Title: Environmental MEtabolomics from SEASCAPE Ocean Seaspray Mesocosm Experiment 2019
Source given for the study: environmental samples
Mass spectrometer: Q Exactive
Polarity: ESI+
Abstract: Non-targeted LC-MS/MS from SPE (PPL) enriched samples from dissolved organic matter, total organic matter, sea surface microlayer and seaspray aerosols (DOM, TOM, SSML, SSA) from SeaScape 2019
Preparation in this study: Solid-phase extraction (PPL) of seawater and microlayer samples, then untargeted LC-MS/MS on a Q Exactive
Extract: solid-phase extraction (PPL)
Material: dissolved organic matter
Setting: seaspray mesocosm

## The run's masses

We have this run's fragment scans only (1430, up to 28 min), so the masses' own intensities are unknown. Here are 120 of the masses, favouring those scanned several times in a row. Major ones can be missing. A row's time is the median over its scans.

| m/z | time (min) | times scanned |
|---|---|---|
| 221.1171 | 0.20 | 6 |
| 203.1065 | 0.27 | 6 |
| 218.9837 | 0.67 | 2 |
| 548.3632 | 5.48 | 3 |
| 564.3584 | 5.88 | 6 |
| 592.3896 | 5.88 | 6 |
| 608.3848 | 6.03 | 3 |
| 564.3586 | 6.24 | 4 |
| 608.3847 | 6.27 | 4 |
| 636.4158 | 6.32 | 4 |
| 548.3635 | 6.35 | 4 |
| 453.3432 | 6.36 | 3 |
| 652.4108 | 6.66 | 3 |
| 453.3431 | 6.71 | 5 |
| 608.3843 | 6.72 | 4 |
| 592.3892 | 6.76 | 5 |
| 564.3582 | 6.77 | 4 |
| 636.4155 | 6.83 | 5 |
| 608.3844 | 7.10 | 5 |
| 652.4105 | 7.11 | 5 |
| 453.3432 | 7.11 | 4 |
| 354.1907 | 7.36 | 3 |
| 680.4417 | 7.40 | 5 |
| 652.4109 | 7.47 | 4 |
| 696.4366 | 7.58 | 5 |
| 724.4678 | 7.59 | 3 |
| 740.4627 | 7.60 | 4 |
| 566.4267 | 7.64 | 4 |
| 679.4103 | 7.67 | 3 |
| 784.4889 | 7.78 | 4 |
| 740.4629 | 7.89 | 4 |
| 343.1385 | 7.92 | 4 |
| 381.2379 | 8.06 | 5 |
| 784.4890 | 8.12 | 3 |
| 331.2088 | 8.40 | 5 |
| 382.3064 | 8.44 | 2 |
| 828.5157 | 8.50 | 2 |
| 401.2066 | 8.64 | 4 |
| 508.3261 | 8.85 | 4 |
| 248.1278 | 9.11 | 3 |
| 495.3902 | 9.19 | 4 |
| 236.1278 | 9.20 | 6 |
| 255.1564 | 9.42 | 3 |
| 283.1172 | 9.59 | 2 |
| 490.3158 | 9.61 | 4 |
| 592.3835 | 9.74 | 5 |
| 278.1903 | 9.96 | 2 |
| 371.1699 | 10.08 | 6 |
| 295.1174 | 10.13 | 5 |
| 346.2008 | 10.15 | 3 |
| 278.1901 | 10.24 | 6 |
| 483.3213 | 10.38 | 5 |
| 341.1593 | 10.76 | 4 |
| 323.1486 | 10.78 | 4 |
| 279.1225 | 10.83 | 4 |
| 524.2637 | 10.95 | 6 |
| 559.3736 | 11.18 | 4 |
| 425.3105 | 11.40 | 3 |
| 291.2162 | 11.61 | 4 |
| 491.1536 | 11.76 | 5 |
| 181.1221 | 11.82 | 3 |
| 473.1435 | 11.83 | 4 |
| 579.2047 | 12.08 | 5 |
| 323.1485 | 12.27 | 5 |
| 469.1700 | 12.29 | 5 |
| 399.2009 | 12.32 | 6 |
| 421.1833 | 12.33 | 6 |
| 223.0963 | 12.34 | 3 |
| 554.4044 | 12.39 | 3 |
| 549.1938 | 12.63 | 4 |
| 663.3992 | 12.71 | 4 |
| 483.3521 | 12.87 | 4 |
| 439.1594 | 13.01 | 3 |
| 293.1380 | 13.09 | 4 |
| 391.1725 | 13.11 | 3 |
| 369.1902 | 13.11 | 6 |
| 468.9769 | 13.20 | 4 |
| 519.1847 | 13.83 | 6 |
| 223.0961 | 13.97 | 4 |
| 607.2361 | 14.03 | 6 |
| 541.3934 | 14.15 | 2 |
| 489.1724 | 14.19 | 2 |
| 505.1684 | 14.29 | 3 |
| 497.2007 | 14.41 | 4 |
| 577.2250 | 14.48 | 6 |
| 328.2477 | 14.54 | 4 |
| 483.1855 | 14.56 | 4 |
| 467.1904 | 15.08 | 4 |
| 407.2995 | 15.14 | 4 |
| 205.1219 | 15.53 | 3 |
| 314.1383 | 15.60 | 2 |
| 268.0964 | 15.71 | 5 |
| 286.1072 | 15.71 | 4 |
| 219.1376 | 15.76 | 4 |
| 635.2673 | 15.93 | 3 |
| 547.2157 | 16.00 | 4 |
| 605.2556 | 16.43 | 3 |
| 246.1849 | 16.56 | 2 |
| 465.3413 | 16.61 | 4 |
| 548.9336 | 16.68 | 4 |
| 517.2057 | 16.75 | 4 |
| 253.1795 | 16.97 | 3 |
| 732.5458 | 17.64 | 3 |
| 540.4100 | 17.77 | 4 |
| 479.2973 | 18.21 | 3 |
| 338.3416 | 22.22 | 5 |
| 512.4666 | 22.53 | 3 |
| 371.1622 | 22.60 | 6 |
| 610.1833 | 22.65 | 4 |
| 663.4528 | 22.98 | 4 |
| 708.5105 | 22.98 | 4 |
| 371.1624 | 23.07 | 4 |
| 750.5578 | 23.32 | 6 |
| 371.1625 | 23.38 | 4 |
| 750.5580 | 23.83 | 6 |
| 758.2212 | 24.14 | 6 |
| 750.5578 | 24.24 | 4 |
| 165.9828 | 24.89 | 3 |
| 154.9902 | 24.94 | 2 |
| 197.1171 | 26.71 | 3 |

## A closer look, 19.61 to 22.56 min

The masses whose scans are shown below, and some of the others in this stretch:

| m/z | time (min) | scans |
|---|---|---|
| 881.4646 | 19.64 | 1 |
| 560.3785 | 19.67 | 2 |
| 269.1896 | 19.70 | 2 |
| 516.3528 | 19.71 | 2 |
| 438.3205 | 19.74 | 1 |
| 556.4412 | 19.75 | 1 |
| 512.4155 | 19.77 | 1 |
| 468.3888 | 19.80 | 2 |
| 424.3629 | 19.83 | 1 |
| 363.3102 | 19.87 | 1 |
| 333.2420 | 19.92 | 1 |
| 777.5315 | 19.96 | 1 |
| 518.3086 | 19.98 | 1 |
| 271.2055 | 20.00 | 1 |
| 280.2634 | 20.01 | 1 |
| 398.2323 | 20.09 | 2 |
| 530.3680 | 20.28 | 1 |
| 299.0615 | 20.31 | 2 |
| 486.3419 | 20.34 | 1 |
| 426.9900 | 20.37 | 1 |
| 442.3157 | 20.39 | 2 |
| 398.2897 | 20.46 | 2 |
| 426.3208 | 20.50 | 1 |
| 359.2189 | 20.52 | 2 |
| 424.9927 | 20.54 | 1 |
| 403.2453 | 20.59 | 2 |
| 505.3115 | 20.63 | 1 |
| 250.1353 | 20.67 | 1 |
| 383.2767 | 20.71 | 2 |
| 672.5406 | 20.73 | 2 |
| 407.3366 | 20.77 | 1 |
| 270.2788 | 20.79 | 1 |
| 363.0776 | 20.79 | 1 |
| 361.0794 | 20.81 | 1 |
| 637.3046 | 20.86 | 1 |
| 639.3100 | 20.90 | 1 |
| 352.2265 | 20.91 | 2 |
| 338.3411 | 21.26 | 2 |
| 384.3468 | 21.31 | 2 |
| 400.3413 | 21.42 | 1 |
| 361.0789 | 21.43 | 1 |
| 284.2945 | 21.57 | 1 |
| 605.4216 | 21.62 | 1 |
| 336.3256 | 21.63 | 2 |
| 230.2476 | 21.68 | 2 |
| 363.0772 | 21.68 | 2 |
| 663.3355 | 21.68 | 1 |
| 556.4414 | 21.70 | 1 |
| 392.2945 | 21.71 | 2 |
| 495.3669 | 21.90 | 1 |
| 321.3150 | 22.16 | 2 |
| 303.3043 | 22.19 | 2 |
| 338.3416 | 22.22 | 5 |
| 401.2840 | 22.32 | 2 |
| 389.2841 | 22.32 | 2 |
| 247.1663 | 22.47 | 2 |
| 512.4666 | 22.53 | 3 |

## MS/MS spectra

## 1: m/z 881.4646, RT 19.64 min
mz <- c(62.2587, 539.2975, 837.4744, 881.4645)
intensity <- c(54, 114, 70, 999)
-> Tentative composition C47H70NaO14+. Class: Macrolides and analogues.
Assigned peaks: 539.2975 = C30H44NaO7+; 837.4744 = C46H70NaO12+ (loss of CO2); 881.4645 = C47H70NaO14+ (precursor)

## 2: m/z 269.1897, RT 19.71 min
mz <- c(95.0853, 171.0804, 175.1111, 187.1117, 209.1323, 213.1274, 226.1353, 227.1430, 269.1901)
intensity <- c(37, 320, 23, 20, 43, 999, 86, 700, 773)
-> The ion is C19H25O+.
Assigned peaks: 171.0804 = C12H11O+ (loss of C7H14); 209.1323 = C16H17+ (loss of C3H8O); 213.1274 = C15H17O+ (loss of C4H8); 227.1430 = C16H19O+ (loss of C3H6); 269.1901 = C19H25O+ (precursor)

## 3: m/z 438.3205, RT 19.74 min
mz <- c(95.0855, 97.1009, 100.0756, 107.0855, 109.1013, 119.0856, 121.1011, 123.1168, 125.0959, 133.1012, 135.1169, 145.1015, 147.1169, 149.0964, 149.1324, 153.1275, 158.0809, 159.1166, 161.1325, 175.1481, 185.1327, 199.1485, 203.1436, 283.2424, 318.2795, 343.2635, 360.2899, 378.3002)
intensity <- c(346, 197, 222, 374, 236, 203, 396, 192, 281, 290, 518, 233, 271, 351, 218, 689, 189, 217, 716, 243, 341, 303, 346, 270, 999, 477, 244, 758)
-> C25H44NO5+; most likely C25H43NO5 as [M+H]+. No structure assigned.
Assigned peaks: 95.0855 = C7H11+; 97.1009 = C7H13+; 100.0756 = C5H10NO+; 107.0855 = C8H11+; 109.1013 = C8H13+; 119.0856 = C9H11+; 121.1011 = C9H13+; 123.1168 = C9H15+; 125.0959 = C8H13O+; 133.1012 = C10H13+; 135.1169 = C10H15+; 145.1015 = C11H13+; 147.1169 = C11H15+; 149.0964 = C10H13O+; 149.1324 = C11H17+; 153.1275 = C10H17O+; 158.0809 = C7H12NO3+; 159.1166 = C12H15+; 161.1325 = C12H17+; 175.1481 = C13H19+; 185.1327 = C14H17+; 199.1485 = C15H19+; 203.1436 = C14H19O+; 318.2795 = C21H36NO+ (loss of C4H8O4); 343.2635 = C23H35O2+; 360.2899 = C23H38NO2+ (loss of C2H6O3); 378.3002 = C23H40NO3+ (loss of C2H4O2)

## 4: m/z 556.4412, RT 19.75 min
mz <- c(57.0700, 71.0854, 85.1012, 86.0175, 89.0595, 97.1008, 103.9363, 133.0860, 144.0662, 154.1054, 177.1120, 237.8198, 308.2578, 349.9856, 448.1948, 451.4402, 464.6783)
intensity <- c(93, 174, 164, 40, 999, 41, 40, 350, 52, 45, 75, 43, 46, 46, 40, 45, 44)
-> [M+NH4]+ of C28H58O9; a weak lead is Octaethylene glycol monododecyl ether, CCCCCCCCCCCCOCCOCCOCCOCCOCCOCCOCCOCCO or something close to it.
Assigned peaks: 57.0700 = C4H9+; 71.0854 = C5H11+; 85.1012 = C6H13+; 89.0595 = C4H9O2+; 97.1008 = C7H13+; 133.0860 = C6H13O3+; 177.1120 = C8H17O4+

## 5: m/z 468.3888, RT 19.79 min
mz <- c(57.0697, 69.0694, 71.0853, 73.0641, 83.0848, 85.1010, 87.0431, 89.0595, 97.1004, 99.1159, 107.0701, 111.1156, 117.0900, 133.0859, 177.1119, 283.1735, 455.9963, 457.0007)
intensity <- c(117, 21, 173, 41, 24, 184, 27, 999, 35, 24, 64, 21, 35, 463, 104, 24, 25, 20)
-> C24H54NO7+; most likely C24H50O7 as [M+NH4]+. No structure assigned.
Assigned peaks: 57.0697 = C4H9+; 71.0853 = C5H11+; 73.0641 = C4H9O+; 85.1010 = C6H13+; 107.0701 = C4H11O3+
Structure candidates for C24H50O7 [M+NH4]+, most likely first: Hexaethylene glycol monododecyl ether, CCCCCCCCCCCCOCCOCCOCCOCCOCCOCCO: 0.56; not listed: 0.44

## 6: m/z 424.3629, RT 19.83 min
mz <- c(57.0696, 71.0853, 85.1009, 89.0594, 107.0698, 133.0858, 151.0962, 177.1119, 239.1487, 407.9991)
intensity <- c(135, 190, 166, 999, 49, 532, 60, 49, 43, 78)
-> [M+NH4]+ of C22H46O6; probably Laureth-5, CCCCCCCCCCCCOCCOCCOCCOCCOCCO or a near isomer. Class: Organooxygen compounds.
Assigned peaks: 57.0696 = C4H9+; 71.0853 = C5H11+; 85.1009 = C6H13+; 107.0698 = C4H11O3+; 151.0962 = C6H15O4+; 239.1487 = C10H23O6+ (loss of C12H27N)
Structure candidates for C22H46O6 [M+NH4]+, most likely first: Laureth-5, CCCCCCCCCCCCOCCOCCOCCOCCOCCO: 0.23; CCCCCCCCCCC(C)OCCOCCOCCOCCOCCO: 0.17; CCCCCCCCCC(CC)OCCOCCOCCOCCOCCO: 0.09; CCCCCCCC(CCCC)OCCOCCOCCOCCOCCO: 0.04; not listed: 0.47

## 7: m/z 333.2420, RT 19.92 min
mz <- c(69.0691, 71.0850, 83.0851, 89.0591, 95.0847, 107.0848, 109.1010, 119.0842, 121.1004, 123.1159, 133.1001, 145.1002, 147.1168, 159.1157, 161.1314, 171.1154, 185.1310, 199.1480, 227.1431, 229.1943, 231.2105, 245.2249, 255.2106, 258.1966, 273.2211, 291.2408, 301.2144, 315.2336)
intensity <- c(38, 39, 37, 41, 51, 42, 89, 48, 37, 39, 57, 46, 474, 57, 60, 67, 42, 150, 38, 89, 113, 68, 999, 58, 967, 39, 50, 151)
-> C21H33O3+; most likely C21H32O3 as [M+H]+. No structure assigned. Class: Prenol lipids.
Assigned peaks: 95.0847 = C7H11+; 107.0848 = C8H11+; 109.1010 = C8H13+; 133.1001 = C10H13+; 145.1002 = C11H13+ (loss of C10H20O3); 147.1168 = C11H15+ (loss of C10H18O3); 159.1157 = C12H15+ (loss of C9H18O3); 161.1314 = C12H17+ (loss of C9H16O3); 199.1480 = C15H19+ (loss of C6H14O3); 229.1943 = C17H25+ (loss of C4H8O3); 231.2105 = C17H27+ (loss of C4H6O3); 255.2106 = C19H27+ (loss of C2H6O3); 273.2211 = C19H29O+ (loss of C2H4O2)

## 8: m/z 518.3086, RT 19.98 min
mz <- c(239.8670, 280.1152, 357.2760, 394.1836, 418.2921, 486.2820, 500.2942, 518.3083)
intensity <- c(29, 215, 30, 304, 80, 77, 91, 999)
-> C27H45NNaO7+; most likely C27H45NO7 as [M+Na]+. No structure assigned.
Assigned peaks: 280.1152 = C12H19NNaO5+; 357.2760 = C22H38NaO2+ (loss of C5H7NO5); 394.1836 = C18H29NNaO7+ (loss of C9H16); 418.2921 = C23H41NNaO4+ (loss of C4H4O3); 486.2820 = C26H41NNaO6+ (loss of CH4O); 518.3083 = C27H45NNaO7+ (precursor)

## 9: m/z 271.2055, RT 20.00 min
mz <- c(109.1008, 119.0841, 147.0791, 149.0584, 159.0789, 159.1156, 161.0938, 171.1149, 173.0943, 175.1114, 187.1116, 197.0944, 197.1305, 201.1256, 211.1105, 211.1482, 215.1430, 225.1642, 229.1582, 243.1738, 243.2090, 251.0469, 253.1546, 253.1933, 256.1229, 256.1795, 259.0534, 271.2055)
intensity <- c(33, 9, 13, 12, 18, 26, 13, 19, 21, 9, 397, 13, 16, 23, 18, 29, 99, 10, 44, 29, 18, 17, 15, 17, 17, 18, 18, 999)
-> The ion is C19H27O+. A better scan would help confirm this.
Assigned peaks: 109.1008 = C8H13+ (loss of C11H14O); 159.1156 = C12H15+ (loss of C7H12O); 187.1116 = C13H15O+ (loss of C6H12); 211.1482 = C16H19+ (loss of C3H8O); 215.1430 = C15H19O+ (loss of C4H8); 229.1582 = C16H21O+ (loss of C3H6); 243.1738 = C17H23O+ (loss of C2H4); 271.2055 = C19H27O+ (precursor)

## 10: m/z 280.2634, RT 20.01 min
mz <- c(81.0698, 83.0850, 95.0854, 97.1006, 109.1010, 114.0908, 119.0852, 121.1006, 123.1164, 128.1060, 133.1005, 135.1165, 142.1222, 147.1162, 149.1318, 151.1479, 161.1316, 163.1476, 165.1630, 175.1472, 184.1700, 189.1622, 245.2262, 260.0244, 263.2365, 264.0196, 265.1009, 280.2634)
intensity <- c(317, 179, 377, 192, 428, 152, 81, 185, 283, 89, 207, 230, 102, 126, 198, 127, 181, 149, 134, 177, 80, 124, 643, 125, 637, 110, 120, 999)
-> The ion is C18H34NO+.
Assigned peaks: 81.0698 = C6H9+ (loss of C12H25NO); 83.0850 = C6H11+ (loss of C12H23NO); 95.0854 = C7H11+ (loss of C11H23NO); 97.1006 = C7H13+ (loss of C11H21NO); 109.1010 = C8H13+ (loss of C10H21NO); 114.0908 = C6H12NO+ (loss of C12H22); 119.0852 = C9H11+; 121.1006 = C9H13+ (loss of C9H21NO); 123.1164 = C9H15+ (loss of C9H19NO); 128.1060 = C7H14NO+ (loss of C11H20); 133.1005 = C10H13+; 135.1165 = C10H15+ (loss of C8H19NO); 142.1222 = C8H16NO+ (loss of C10H18); 147.1162 = C11H15+; 149.1318 = C11H17+ (loss of C7H17NO); 151.1479 = C11H19+ (loss of C7H15NO); 163.1476 = C12H19+ (loss of C6H15NO); 165.1630 = C12H21+ (loss of C6H13NO); 184.1700 = C11H22NO+ (loss of C7H12); 245.2262 = C18H29+ (loss of H2O + NH3); 263.2365 = C18H31O+ (loss of NH3); 280.2634 = C18H34NO+ (precursor)

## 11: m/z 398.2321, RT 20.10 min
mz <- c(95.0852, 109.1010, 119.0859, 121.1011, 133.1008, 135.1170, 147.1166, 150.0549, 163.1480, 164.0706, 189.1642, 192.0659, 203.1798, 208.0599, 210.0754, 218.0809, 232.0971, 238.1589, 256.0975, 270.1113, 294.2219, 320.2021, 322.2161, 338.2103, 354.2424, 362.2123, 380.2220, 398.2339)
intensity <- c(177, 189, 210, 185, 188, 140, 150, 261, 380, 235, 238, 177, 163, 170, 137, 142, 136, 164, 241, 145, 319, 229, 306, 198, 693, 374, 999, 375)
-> The ion is C24H32NO4+.
Assigned peaks: 95.0852 = C7H11+; 109.1010 = C8H13+; 119.0859 = C9H11+; 121.1011 = C9H13+; 133.1008 = C10H13+; 135.1170 = C10H15+; 147.1166 = C11H15+; 150.0549 = C8H8NO2+; 163.1480 = C12H19+; 164.0706 = C9H10NO2+; 189.1642 = C14H21+; 192.0659 = C10H10NO3+; 203.1798 = C15H23+ (loss of C9H9NO4); 208.0599 = C10H10NO4+ (loss of C14H22); 210.0754 = C10H12NO4+ (loss of C14H20); 218.0809 = C12H12NO3+ (loss of C12H20O); 232.0971 = C13H14NO3+ (loss of C11H18O); 238.1589 = C17H20N+ (loss of C7H12O4); 270.1113 = C16H16NO3+ (loss of C8H16O); 294.2219 = C21H28N+ (loss of C3H4O4); 322.2161 = C22H28NO+ (loss of C2H4O3); 338.2103 = C22H28NO2+ (loss of C2H4O2); 354.2424 = C23H32NO2+ (loss of CO2); 380.2220 = C24H30NO3+ (loss of H2O); 398.2339 = C24H32NO4+ (precursor)

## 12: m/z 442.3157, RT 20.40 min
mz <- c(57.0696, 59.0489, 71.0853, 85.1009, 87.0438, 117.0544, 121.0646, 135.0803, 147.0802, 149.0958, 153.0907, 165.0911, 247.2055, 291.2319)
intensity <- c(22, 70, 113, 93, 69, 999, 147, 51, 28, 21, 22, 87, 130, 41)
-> C24H44NO6+; most likely C24H40O6 as [M+NH4]+. No structure assigned. Class: Phenol ethers.
Assigned peaks: 59.0489 = C3H7O+; 71.0853 = C5H11+; 85.1009 = C6H13+; 87.0438 = C4H7O2+; 117.0544 = C5H9O3+; 121.0646 = C8H9O+; 135.0803 = C9H11O+; 165.0911 = C10H13O2+; 247.2055 = C17H27O+ (loss of C7H17NO5); 291.2319 = C19H31O2+ (loss of C5H13NO4)
Structure candidates for C24H40O6 [M+NH4]+, most likely first: CCCCCCCCCc1ccc(OCCOCCOCCOCC(=O)OC)cc1: 0.43; CCCCCCC(C)(C)c1ccc(OCCOCCOCCOCC(=O)OC)cc1 (in silico): 0.04; not listed: 0.53

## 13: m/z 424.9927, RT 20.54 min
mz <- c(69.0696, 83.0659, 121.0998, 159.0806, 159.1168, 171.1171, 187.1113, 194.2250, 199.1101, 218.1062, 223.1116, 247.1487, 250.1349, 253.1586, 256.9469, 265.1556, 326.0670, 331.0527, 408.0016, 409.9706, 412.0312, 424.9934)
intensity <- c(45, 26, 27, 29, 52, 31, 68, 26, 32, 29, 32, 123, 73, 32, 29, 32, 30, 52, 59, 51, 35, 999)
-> Fragments with one fitting formula: 159.1168 C12H15+, 69.0696 C5H9+.

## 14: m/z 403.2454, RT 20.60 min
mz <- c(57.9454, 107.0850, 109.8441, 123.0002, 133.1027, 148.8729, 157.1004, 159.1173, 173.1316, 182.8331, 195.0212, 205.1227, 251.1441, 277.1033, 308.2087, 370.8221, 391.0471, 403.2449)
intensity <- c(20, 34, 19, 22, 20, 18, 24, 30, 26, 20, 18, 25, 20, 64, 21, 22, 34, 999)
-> Tentative composition C22H36NaO5+. A better scan would help confirm this.

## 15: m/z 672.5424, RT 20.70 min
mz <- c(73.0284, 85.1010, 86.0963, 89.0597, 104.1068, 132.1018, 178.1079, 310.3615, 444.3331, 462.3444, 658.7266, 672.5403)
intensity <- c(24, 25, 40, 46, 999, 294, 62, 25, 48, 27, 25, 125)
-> C38H74NO8+; most likely C38H73NO8 as [M+H]+. No structure assigned. Class: Glycerolipids.
Assigned peaks: 86.0963 = C5H12N+; 104.1068 = C5H14NO+; 132.1018 = C6H14NO2+; 178.1079 = C7H16NO4+; 672.5403 = C38H74NO8+ (precursor)

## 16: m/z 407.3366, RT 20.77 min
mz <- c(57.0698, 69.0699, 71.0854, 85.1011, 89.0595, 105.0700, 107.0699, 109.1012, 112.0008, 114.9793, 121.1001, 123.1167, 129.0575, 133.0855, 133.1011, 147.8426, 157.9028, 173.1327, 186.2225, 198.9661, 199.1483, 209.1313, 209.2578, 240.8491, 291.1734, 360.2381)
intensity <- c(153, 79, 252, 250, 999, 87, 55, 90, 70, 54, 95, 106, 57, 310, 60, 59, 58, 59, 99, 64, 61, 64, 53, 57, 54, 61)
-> [M+H]+ of C22H46O6; probably Laureth-5, CCCCCCCCCCCCOCCOCCOCCOCCOCCO or a near isomer. Class: Organooxygen compounds.
Assigned peaks: 57.0698 = C4H9+; 69.0699 = C5H9+; 71.0854 = C5H11+; 85.1011 = C6H13+; 105.0700 = C8H9+; 107.0699 = C4H11O3+; 109.1012 = C8H13+; 121.1001 = C9H13+; 123.1167 = C9H15+; 133.1011 = C10H13+; 173.1327 = C13H17+; 199.1483 = C15H19+

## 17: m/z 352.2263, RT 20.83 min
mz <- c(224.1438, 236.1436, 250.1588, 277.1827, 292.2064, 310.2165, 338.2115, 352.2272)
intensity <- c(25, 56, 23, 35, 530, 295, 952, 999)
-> C23H30NO2+; most likely C23H29NO2 as [M+H]+. No structure assigned.
Assigned peaks: 236.1436 = C17H18N+ (loss of C6H12O2); 292.2064 = C21H26N+ (loss of C2H4O2); 310.2165 = C21H28NO+ (loss of C2H2O); 338.2115 = C22H28NO2+ (loss of CH2); 352.2272 = C23H30NO2+ (precursor)

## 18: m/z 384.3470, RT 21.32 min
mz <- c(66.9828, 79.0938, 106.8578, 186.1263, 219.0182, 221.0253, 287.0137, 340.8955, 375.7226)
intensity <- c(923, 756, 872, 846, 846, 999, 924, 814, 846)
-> The ion is C23H46NO3+. A better scan would help confirm this.

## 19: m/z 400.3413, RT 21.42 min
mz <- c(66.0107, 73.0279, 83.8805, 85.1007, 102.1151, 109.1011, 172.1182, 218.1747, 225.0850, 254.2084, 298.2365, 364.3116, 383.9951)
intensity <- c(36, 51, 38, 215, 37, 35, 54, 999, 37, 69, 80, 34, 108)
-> The ion is C23H46NO4+. Class: Carboxylic acids and derivatives.
Assigned peaks: 73.0279 = C3H5O2+; 85.1007 = C6H13+; 218.1747 = C11H24NO3+ (loss of C12H22O); 298.2365 = C17H32NO3+ (loss of C6H14O)

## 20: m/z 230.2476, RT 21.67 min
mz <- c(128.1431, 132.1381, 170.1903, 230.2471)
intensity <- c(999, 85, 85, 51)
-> The ion is C14H32NO+.
Assigned peaks: 128.1431 = C8H18N+ (loss of C6H14O); 132.1381 = C7H18NO+ (loss of C7H14); 170.1903 = C11H24N+ (loss of C3H8O); 230.2471 = C14H32NO+ (precursor)

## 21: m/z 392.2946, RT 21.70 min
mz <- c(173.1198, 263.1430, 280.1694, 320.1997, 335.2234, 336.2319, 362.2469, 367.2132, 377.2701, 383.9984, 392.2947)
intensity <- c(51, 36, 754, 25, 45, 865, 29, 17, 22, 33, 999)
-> C27H38NO+; most likely C27H37NO as [M+H]+. No structure assigned.
Assigned peaks: 263.1430 = C19H19O+ (loss of C8H19N); 280.1694 = C19H22NO+ (loss of C8H16); 336.2319 = C23H30NO+ (loss of C4H8); 392.2947 = C27H38NO+ (precursor)

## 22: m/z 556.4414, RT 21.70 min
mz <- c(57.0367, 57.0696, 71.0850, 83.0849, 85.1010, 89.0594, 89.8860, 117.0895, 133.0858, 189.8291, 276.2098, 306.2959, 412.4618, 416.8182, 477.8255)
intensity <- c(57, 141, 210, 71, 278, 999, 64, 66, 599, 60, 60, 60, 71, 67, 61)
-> [M+NH4]+ of C28H58O9; a weak lead is Octaethylene glycol monododecyl ether, CCCCCCCCCCCCOCCOCCOCCOCCOCCOCCOCCOCCO or something close to it. Class: Organooxygen compounds.
Assigned peaks: 57.0696 = C4H9+; 71.0850 = C5H11+; 83.0849 = C6H11+; 85.1010 = C6H13+; 89.0594 = C4H9O2+; 133.0858 = C6H13O3+
Structure candidates for C28H58O9 [M+NH4]+, most likely first: Octaethylene glycol monododecyl ether, CCCCCCCCCCCCOCCOCCOCCOCCOCCOCCOCCOCCO: 0.42; not listed: 0.58

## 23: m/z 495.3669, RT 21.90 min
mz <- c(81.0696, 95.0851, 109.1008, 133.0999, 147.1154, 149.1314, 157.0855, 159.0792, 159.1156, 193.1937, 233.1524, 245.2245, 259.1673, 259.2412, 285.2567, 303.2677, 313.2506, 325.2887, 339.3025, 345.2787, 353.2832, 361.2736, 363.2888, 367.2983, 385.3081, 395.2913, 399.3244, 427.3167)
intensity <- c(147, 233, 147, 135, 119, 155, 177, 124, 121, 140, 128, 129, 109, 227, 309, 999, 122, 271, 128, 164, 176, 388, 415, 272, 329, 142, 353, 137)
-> C29H51O6+; most likely C29H50O6 as [M+H]+. No structure assigned.
Assigned peaks: 81.0696 = C6H9+; 95.0851 = C7H11+; 109.1008 = C8H13+; 149.1314 = C11H17+; 157.0855 = C8H13O3+; 159.0792 = C11H11O+; 159.1156 = C12H15+; 233.1524 = C15H21O2+; 259.2412 = C19H31+; 285.2567 = C21H33+; 303.2677 = C21H35O+ (loss of C8H16O5); 345.2787 = C23H37O2+ (loss of C6H14O4); 361.2736 = C23H37O3+ (loss of C6H14O3); 363.2888 = C23H39O3+ (loss of C6H12O3); 367.2983 = C26H39O+; 399.3244 = C27H43O2+

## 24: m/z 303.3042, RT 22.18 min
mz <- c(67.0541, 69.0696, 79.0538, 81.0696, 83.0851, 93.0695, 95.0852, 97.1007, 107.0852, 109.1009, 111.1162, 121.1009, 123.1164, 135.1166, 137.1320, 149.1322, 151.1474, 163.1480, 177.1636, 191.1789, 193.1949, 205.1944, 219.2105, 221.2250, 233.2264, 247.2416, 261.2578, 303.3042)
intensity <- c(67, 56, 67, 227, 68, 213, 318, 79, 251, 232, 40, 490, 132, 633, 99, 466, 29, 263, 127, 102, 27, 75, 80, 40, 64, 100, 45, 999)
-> The ion is C22H39+.
Assigned peaks: 67.0541 = C5H7+; 69.0696 = C5H9+; 79.0538 = C6H7+; 81.0696 = C6H9+; 83.0851 = C6H11+; 93.0695 = C7H9+; 95.0852 = C7H11+; 97.1007 = C7H13+; 107.0852 = C8H11+ (loss of C14H28); 109.1009 = C8H13+ (loss of C14H26); 111.1162 = C8H15+ (loss of C14H24); 121.1009 = C9H13+ (loss of C13H26); 123.1164 = C9H15+ (loss of C13H24); 135.1166 = C10H15+ (loss of C12H24); 137.1320 = C10H17+ (loss of C12H22); 149.1322 = C11H17+ (loss of C11H22); 151.1474 = C11H19+ (loss of C11H20); 163.1480 = C12H19+ (loss of C10H20); 177.1636 = C13H21+ (loss of C9H18); 191.1789 = C14H23+ (loss of C8H16); 193.1949 = C14H25+ (loss of C8H14); 205.1944 = C15H25+ (loss of C7H14); 219.2105 = C16H27+ (loss of C6H12); 221.2250 = C16H29+ (loss of C6H10); 233.2264 = C17H29+ (loss of C5H10); 247.2416 = C18H31+ (loss of C4H8); 261.2578 = C19H33+ (loss of C3H6); 303.3042 = C22H39+ (precursor)

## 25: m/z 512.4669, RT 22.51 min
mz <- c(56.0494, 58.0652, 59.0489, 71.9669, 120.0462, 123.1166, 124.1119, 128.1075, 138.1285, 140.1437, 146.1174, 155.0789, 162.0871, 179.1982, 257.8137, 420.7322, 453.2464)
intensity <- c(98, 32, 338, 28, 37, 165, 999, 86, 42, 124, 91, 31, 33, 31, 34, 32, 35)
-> Tentative composition C31H62NO4+.
Assigned peaks: 56.0494 = C3H6N+; 59.0489 = C3H7O+; 123.1166 = C9H15+; 124.1119 = C8H14N+; 128.1075 = C7H14NO+; 138.1285 = C9H16N+; 140.1437 = C9H18N+; 146.1174 = C7H16NO2+

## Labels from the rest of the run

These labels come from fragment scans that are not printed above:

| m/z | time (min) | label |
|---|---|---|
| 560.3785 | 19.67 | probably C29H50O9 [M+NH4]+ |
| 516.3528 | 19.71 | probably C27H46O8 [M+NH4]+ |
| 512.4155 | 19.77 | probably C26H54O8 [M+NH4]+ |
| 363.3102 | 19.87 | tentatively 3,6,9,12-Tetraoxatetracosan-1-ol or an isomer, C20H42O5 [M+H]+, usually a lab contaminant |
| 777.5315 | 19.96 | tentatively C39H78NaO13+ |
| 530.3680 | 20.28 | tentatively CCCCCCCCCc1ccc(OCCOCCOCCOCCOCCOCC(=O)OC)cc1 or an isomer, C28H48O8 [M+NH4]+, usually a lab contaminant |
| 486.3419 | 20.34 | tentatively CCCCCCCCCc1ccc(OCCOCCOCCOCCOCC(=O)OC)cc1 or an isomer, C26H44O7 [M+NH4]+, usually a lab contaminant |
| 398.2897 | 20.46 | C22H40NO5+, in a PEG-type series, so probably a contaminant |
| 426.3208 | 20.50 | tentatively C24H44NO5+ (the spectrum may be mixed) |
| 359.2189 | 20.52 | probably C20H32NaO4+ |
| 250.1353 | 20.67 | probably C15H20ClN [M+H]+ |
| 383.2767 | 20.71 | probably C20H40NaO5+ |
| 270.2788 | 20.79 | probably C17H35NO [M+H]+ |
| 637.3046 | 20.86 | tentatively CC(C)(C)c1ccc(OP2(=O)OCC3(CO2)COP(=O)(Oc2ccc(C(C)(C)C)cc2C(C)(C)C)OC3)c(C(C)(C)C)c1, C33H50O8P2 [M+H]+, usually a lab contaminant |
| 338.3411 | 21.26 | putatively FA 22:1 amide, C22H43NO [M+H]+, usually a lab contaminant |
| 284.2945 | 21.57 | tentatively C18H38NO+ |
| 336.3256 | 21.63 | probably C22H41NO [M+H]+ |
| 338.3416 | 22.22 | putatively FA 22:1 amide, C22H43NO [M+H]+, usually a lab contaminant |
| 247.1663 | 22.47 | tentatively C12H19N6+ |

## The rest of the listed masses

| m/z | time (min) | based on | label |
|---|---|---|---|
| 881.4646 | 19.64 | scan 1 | tentatively C47H70NaO14+ |
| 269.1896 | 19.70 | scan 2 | C19H25O+ |
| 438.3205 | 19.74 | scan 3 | probably C25H43NO5 [M+H]+ |
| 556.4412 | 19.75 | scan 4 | tentatively Octaethylene glycol monododecyl ether or an isomer, C28H58O9 [M+NH4]+, usually a lab contaminant |
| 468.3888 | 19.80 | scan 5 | probably C24H50O7 [M+NH4]+ |
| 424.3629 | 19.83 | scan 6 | likely Laureth-5 or an isomer, C22H46O6 [M+NH4]+, usually a lab contaminant |
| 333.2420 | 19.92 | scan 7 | probably C21H32O3 [M+H]+ |
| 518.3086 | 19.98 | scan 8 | probably C27H45NO7 [M+Na]+ |
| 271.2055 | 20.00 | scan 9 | probably C19H27O+ |
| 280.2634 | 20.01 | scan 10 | C18H34NO+ |
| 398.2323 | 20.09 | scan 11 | C24H32NO4+ |
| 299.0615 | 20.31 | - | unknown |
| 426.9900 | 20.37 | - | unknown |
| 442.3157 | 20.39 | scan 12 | probably C24H40O6 [M+NH4]+, in a PEG-type series, so probably a contaminant |
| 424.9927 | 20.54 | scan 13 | unknown |
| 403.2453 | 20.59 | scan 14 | tentatively C22H36NaO5+ |
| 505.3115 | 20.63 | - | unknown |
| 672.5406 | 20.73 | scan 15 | probably C38H73NO8 [M+H]+ |
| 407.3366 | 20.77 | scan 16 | likely Laureth-5 or an isomer, C22H46O6 [M+H]+, usually a lab contaminant |
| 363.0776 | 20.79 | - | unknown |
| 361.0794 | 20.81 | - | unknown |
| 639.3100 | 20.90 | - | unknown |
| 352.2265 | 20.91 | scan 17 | probably C23H29NO2 [M+H]+ |
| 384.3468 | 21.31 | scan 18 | probably C23H46NO3+ |
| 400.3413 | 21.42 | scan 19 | C23H46NO4+ |
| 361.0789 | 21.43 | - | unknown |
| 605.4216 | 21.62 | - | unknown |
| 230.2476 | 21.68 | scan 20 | C14H32NO+ |
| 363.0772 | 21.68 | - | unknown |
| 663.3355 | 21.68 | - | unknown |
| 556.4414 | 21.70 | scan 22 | tentatively Octaethylene glycol monododecyl ether or an isomer, C28H58O9 [M+NH4]+, usually a lab contaminant |
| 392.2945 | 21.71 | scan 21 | probably C27H37NO [M+H]+ |
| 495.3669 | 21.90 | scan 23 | probably C29H50O6 [M+H]+ |
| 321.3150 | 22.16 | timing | probably [M+H-NH3]+ of the molecule that gives 338.3416 (putatively FA 22:1 amide), usually a lab contaminant |
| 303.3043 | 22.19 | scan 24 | C22H39+ |
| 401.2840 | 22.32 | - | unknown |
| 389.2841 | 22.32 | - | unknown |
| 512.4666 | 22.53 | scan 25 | tentatively C31H62NO4+ |

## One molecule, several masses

- At 22.22 min, 2 masses probably come from one molecule, putatively FA 22:1 amide (C22H43NO), usually a lab contaminant: 338.3416 [M+H]+ and 321.3150 [M+H-NH3]+.